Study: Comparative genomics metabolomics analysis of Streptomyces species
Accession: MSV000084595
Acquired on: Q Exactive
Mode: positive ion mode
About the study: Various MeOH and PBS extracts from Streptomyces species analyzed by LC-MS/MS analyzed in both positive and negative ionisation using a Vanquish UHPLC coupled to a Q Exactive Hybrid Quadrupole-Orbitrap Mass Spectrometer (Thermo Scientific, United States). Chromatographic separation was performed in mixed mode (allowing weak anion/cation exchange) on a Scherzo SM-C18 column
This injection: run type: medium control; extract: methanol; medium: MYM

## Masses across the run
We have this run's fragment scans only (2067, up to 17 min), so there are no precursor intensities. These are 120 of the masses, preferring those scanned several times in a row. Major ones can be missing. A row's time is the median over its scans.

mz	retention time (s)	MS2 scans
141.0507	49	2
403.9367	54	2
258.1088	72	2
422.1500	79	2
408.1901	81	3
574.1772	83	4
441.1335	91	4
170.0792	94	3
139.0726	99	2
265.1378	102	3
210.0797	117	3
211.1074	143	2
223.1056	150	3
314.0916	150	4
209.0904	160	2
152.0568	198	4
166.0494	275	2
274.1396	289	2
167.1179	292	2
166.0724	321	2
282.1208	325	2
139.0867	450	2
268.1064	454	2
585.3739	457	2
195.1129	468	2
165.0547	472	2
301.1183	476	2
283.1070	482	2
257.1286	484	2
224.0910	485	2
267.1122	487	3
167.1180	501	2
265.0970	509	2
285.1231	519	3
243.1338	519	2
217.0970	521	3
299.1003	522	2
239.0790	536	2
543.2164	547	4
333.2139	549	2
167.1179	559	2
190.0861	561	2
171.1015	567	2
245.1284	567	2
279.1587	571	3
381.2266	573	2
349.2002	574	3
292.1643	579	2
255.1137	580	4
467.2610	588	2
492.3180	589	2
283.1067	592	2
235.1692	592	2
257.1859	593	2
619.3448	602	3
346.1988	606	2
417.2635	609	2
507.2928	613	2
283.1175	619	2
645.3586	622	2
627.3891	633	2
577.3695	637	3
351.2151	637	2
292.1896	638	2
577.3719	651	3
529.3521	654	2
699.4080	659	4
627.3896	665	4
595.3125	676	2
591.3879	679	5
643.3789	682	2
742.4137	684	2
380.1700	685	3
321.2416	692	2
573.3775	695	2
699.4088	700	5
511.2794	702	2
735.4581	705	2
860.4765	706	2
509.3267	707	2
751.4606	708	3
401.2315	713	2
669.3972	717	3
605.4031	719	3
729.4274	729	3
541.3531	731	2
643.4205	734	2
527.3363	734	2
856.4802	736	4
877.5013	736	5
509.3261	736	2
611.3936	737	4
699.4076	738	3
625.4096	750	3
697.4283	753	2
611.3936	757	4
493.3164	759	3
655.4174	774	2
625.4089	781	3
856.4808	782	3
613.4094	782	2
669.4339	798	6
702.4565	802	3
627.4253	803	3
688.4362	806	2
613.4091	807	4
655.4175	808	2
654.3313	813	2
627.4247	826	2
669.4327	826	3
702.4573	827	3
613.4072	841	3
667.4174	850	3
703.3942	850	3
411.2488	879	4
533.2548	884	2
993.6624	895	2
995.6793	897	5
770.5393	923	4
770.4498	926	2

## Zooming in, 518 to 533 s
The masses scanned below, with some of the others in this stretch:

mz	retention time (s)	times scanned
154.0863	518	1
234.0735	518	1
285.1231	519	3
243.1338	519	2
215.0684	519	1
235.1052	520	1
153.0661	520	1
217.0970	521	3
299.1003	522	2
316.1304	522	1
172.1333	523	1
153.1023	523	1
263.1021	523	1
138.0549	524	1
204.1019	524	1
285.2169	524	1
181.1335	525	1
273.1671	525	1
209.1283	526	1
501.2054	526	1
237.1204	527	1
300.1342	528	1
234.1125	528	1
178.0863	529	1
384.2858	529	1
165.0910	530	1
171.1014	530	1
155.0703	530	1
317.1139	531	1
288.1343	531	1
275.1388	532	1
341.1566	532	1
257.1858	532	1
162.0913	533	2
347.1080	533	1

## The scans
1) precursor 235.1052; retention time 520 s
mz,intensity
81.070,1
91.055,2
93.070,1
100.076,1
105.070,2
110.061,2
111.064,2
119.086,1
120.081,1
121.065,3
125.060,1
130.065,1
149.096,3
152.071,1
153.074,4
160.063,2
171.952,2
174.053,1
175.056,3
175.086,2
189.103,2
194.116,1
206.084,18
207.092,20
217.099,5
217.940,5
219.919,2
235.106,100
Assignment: Ion formula probably C10H16N2NaO3+. This ion alone may not settle the call.

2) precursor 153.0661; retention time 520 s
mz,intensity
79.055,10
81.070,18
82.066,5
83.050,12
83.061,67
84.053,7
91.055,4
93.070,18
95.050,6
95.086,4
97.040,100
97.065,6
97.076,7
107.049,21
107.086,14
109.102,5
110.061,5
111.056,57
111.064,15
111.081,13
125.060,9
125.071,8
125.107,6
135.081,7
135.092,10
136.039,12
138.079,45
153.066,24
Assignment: Ion C7H9N2O2+, likely [M+H]+ of C7H8N2O2; structure open.
Peaks:
  79.055 C6H7+ (CH2N2O2 lost)
  81.070 C6H9+ (CN2O2 lost)
  82.066 C5H8N+ (C2HNO2 lost)
  83.050 C5H7O+ (C2H2N2O lost)
  83.061 C4H7N2+ (C3H2O2 lost)
  95.050 C6H7O+ (CH2N2O lost)
  97.040 C4H5N2O+ (C3H4O lost)
  97.065 C6H9O+ (CN2O lost)
  97.076 C5H9N2+ (C2O2 lost)
  110.061 C6H8NO+ (HNCO lost)
  111.056 C5H7N2O+ (C2H2O lost)
  125.071 C6H9N2O+ (CO lost)
  136.039 C7H6NO2+ (NH3 lost)
  153.066 precursor

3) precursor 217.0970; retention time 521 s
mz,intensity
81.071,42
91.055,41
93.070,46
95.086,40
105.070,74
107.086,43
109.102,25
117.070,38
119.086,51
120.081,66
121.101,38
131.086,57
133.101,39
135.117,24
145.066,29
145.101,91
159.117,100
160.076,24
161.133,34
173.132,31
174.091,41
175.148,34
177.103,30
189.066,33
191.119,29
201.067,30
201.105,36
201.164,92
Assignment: Ion C12H13N2O2+, likely [M+H]+ of C12H12N2O2; structure open. A better scan would help confirm this.
Peaks:
  81.071 C6H9+
  91.055 C7H7+
  93.070 C7H9+
  105.070 C8H9+
  107.086 C8H11+
  117.070 C9H9+
  119.086 C9H11+ (C3H2N2O2 lost)
  120.081 C8H10N+ (C4H3NO2 lost)
  121.101 C9H13+ (C3N2O2 lost)
  131.086 C10H11+ (C2H2N2O2 lost)
  133.101 C10H13+ (C2N2O2 lost)
  145.066 C10H9O+ (C2H4N2O lost)
  145.101 C11H13+ (CN2O2 lost)
  160.076 C10H10NO+ (C2H3NO lost)
  174.091 C11H12NO+ (HNCO lost)
  189.066 C10H9N2O2+ (C2H4 lost)
  201.067 C11H9N2O2+ (CH4 lost)

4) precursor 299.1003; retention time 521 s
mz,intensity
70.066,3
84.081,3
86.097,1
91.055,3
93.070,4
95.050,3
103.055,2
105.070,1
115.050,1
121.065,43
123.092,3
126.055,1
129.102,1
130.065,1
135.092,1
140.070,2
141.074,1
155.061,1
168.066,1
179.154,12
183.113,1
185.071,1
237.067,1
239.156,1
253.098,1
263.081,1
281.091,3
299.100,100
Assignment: Small ions: 123.092 C7H11N2+, 121.065 C8H9O+, 103.055 C8H7+, 95.050 C6H7O+, 93.070 C7H9+, 91.055 C7H7+, 84.081 C5H10N+, 70.066 C4H8N+. Tentative formulas, best first: C14H16N2NaO4+ 0.18; C14H14F3N2O2+ 0.12.

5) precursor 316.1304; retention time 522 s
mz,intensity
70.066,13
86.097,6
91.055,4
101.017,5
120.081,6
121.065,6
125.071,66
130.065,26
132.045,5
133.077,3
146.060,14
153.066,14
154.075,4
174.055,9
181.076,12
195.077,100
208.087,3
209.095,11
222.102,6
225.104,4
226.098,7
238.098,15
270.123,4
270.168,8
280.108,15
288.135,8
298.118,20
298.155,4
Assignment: Small ions: 153.066 C7H9N2O2+, 130.065 C9H8N+, 125.071 C6H9N2O+, 121.065 C8H9O+, 120.081 C8H10N+, 86.097 C5H12N+, 70.066 C4H8N+. Often a marker: 130.065 (indole methylene); isomers are possible.

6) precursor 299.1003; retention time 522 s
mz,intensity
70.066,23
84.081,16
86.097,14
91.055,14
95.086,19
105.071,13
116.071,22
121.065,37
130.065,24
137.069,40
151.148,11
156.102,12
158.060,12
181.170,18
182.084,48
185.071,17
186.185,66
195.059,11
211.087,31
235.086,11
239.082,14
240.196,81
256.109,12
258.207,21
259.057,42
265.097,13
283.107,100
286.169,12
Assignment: Ion formula probably C14H16N2NaO4+.

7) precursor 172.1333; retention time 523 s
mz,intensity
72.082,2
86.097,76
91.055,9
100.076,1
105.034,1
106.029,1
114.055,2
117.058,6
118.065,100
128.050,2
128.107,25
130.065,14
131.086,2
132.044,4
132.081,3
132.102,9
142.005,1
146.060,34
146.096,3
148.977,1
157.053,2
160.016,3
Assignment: Composition C9H18NO2+; not identified further. Much of the strong signal is not assigned to this ion.

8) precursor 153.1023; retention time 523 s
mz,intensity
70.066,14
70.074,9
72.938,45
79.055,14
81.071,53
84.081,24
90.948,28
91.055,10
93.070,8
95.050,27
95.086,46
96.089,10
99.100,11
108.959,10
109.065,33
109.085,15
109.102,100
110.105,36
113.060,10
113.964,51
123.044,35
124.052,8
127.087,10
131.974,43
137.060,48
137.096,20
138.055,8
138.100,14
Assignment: Ion formula probably C8H13N2O+. This spectrum alone may not be enough to confirm it. Much of the strong signal is not assigned to this ion.

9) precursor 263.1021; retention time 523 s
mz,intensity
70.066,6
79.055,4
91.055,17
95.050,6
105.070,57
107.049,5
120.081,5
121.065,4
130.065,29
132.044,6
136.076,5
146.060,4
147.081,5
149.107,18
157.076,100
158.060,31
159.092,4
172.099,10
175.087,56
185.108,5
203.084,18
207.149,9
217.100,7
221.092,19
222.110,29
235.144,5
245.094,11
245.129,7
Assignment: Ion C13H15N2O4+, likely [M+H]+ of C13H14N2O4; structure open. A better scan would help confirm this.
Candidates for C13H14N2O4 [M+H]+, with the chance of each:
  CC(=O)N1C(C(=O)O)CC2(O)c3ccccc3NC12 0.25
  2-acetamido-3-(2-oxo-1,3-dihydroindol-3-yl)propanoic acid, CC(=O)NC(CC1C(=O)Nc2ccccc21)C(=O)O 0.10
  other 0.65
Peaks:
  70.066 C4H8N+
  79.055 C6H7+
  91.055 C7H7+
  95.050 C6H7O+
  105.070 C8H9+
  107.049 C7H7O+
  120.081 C8H10N+
  121.065 C8H9O+
  130.065 C9H8N+
  132.044 C8H6NO+
  136.076 C8H10NO+
  147.081 C10H11O+
  149.107 C9H13N2+
  157.076 C10H9N2+
  158.060 C10H8NO+
  159.092 C10H11N2+
  175.087 C10H11N2O+ (C3H4O3 lost)
  185.108 C12H13N2+ (CH2O4 lost)
  221.092 C11H13N2O3+ (C2H2O lost)

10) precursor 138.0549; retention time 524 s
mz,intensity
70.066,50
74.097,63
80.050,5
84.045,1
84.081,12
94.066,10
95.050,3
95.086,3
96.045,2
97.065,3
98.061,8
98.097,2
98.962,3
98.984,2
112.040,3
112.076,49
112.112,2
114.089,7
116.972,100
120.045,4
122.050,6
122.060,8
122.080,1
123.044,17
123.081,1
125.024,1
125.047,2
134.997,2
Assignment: Composition C7H8NO2+; not identified further. Much of the strong signal is not assigned to this ion.

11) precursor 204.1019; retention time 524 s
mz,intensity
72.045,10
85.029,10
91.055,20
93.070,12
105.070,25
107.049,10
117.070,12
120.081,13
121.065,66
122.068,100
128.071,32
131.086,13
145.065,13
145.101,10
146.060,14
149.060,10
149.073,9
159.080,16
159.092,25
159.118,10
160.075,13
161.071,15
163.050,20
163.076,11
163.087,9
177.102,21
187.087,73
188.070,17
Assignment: Ion formula probably C12H14NO2+.
Peaks:
  72.045 C3H6NO+
  85.029 C4H5O2+
  91.055 C7H7+
  93.070 C7H9+
  105.070 C8H9+ (C4H5NO2 lost)
  107.049 C7H7O+ (C5H7NO lost)
  117.070 C9H9+ (C3H5NO2 lost)
  120.081 C8H10N+ (C4H4O2 lost)
  121.065 C8H9O+ (C4H5NO lost)
  128.071 C6H10NO2+ (C6H4 lost)
  131.086 C10H11+ (C2H3NO2 lost)
  145.065 C10H9O+ (C2H5NO lost)
  145.101 C11H13+ (CHNO2 lost)
  146.060 C9H8NO+ (C3H6O lost)
  149.060 C9H9O2+ (C3H5N lost)
  159.080 C11H11O+ (CH3NO lost)
  160.075 C10H10NO+ (C2H4O lost)
  163.076 C10H11O2+ (C2H3N lost)
  188.070 C11H10NO2+ (CH4 lost)

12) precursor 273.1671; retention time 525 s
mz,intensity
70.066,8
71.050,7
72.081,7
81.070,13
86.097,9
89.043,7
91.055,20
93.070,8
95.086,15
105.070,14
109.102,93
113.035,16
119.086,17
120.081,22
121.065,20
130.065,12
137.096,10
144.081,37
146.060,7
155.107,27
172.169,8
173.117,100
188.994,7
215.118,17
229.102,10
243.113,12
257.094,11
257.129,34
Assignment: Small ions: 120.081 C8H10N+, 119.086 C9H11+, 109.102 C8H13+, 105.070 C8H9+, 95.086 C7H11+, 93.070 C7H9+, 91.055 C7H7+, 81.070 C6H9+, 72.081 C4H10N+, 71.050 C4H7O+, 70.066 C4H8N+. Often a marker: 120.081 (phenylalanine immonium), 91.055 (benzyl or tropylium); isomers are possible.

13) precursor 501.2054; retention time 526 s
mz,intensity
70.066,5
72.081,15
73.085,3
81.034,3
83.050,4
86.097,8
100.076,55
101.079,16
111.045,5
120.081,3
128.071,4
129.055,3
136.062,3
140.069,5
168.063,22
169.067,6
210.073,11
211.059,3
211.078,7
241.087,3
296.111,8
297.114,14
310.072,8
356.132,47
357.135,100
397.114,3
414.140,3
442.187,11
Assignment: Ion C20H34N2NaO11+, likely [M+Na]+ of C20H34N2O11; structure open. A better scan would help confirm this.
Peaks:
  70.066 C4H8N+
  72.081 C4H10N+
  83.050 C5H7O+
  86.097 C5H12N+
  100.076 C5H10NO+
  111.045 C6H7O2+
  128.071 C6H10NO2+
  140.069 C5H11NNaO2+
  168.063 C6H11NNaO3+
  210.073 C8H13NNaO4+
  296.111 C12H19NNaO6+
  356.132 C14H23NNaO8+

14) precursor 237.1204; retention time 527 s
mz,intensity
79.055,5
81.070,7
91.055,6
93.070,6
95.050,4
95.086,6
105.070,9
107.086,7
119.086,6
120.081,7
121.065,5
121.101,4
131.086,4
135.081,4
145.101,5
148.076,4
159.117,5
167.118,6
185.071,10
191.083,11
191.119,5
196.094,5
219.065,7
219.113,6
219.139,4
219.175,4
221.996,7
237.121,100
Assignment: Ion formula probably C10H18N2NaO3+. This ion alone may not settle the call.
Peaks:
  79.055 C6H7+
  81.070 C6H9+
  91.055 C7H7+
  93.070 C7H9+
  95.050 C6H7O+
  95.086 C7H11+
  105.070 C8H9+
  107.086 C8H11+
  119.086 C9H11+
  120.081 C8H10N+
  121.065 C8H9O+
  121.101 C9H13+
  135.081 C9H11O+
  148.076 C9H10NO+
  167.118 C9H15N2O+ (CH3NaO2 lost)
  196.094 C8H15NNaO3+ (C2H3N lost)
  237.121 precursor

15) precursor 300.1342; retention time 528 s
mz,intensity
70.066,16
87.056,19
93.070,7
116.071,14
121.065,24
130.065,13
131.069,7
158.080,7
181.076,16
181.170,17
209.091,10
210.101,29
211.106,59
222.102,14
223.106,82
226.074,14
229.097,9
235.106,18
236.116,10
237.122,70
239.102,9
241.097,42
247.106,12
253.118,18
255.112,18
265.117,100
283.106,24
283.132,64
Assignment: Composition C16H18N3O3+; not identified further. A better scan would help confirm this.

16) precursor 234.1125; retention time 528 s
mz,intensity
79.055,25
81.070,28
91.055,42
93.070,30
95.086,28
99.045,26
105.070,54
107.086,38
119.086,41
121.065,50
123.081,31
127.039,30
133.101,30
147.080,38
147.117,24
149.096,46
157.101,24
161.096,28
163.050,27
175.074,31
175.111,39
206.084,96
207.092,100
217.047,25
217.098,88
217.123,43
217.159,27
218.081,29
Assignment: Ion formula probably C13H16NO3+. This ion alone may not settle the call.
Peaks:
  79.055 C6H7+
  81.070 C6H9+
  91.055 C7H7+
  93.070 C7H9+
  95.086 C7H11+
  99.045 C5H7O2+
  105.070 C8H9+
  107.086 C8H11+
  119.086 C9H11+
  121.065 C8H9O+
  123.081 C8H11O+
  127.039 C6H7O3+
  133.101 C10H13+
  147.080 C10H11O+ (C3H5NO2 lost)
  147.117 C11H15+ (C2HNO3 lost)
  149.096 C10H13O+ (C3H3NO2 lost)
  157.101 C12H13+ (CH3NO3 lost)
  161.096 C11H13O+ (C2H3NO2 lost)
  175.111 C12H15O+ (CHNO2 lost)
  218.081 C12H12NO3+ (CH4 lost)

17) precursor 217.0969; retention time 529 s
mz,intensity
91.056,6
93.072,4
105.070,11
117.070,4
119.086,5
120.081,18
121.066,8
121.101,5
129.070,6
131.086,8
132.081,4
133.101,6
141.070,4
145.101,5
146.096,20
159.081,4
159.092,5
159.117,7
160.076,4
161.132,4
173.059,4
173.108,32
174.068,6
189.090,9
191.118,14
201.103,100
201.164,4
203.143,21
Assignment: Composition C12H13N2O2+; not identified further. This ion alone may not settle the call.

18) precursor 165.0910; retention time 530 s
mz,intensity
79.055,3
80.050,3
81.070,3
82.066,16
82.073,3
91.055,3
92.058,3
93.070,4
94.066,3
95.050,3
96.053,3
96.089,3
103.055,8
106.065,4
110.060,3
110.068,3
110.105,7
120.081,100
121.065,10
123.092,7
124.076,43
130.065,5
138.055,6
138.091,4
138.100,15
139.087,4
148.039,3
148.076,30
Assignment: Small ions: 124.076 C7H10NO+, 123.092 C7H11N2+, 121.065 C8H9O+, 120.081 C8H10N+, 103.055 C8H7+. Often a marker: 120.081 (phenylalanine immonium); isomers are possible.

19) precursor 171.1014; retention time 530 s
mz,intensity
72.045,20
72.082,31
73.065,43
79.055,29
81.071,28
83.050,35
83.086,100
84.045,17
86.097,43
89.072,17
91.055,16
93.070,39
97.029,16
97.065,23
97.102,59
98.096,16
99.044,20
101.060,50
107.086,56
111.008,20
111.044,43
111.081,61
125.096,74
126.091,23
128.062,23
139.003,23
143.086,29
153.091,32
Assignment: Neutral losses: CH2O2 to 125.096, C2H4O2 to 111.081, CH2O2 + H2O to 107.086, C2H2O3 to 97.102. Small ions: 126.091 C7H12NO+, 125.096 C8H13O+, 111.081 C7H11O+, 111.044 C6H7O2+, 107.086 C8H11+, 101.060 C5H9O2+, 99.044 C5H7O2+, 98.096 C6H12N+, 97.102 C7H13+, 97.065 C6H9O+, 97.029 C5H5O2+, 93.070 C7H9+, 83.086 C6H11+, 83.050 C5H7O+, 81.071 C6H9+, 79.055 C6H7+, 73.065 C4H9O+.

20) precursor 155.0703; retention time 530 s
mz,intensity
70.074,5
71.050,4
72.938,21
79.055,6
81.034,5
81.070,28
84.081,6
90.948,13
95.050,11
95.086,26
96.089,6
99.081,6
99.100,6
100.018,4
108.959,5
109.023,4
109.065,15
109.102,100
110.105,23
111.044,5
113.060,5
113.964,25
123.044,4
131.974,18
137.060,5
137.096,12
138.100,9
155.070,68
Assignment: Composition C8H11O3+; not identified further. A better scan would help confirm this. Much of the strong signal is not assigned to this ion.

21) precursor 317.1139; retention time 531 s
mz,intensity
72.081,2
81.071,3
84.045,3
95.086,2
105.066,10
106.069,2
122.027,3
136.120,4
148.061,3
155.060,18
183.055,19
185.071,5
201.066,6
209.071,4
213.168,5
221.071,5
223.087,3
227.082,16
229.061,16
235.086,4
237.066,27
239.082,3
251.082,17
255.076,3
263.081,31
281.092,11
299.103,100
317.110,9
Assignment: Ion C16H17N2O5+, likely [M+H]+ of C16H16N2O5; structure open.
Peaks:
  105.066 C3H9N2O2+
  155.060 C10H7N2+
  183.055 C11H7N2O+
  185.071 C11H9N2O+
  201.066 C11H9N2O2+
  221.071 C14H9N2O+
  227.082 C13H11N2O2+ (C3H6O3 lost)
  229.061 C12H9N2O3+ (C4H8O2 lost)
  237.066 C14H9N2O2+
  251.082 C15H11N2O2+
  263.081 C16H11N2O2+ (3 H2O lost)
  281.092 C16H13N2O3+ (2 H2O lost)
  299.103 C16H15N2O4+ (H2O lost)
  317.110 precursor

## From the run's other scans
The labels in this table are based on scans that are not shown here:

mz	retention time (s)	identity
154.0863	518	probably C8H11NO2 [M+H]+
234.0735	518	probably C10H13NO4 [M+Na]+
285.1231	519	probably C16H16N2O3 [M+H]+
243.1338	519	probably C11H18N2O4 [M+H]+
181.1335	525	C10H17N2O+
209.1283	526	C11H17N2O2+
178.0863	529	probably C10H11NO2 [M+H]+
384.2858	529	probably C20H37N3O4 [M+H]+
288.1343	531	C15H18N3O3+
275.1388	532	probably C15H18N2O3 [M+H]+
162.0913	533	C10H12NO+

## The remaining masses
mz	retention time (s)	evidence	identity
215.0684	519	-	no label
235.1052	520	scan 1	tentatively C10H16N2NaO3+
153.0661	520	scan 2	probably C7H8N2O2 [M+H]+
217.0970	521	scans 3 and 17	probably C12H12N2O2 [M+H]+
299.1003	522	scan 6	tentatively C14H16N2NaO4+
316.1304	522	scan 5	no label
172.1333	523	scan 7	probably C9H18NO2+ (the spectrum may be mixed)
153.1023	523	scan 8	tentatively C8H13N2O+ (the spectrum may be mixed)
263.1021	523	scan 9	probably C13H14N2O4 [M+H]+
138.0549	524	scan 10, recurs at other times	probably C7H8NO2+ (the spectrum may be mixed) (perhaps background, or a peak's tail)
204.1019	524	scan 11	tentatively C12H14NO2+
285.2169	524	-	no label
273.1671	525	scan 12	no label
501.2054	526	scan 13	probably C20H34N2O11 [M+Na]+
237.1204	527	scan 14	tentatively C10H18N2NaO3+
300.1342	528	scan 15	probably C16H18N3O3+
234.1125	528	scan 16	tentatively C13H16NO3+
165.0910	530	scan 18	no label
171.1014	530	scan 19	no label
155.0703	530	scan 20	probably C8H11O3+ (the spectrum may be mixed)
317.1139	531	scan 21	probably C16H16N2O5 [M+H]+
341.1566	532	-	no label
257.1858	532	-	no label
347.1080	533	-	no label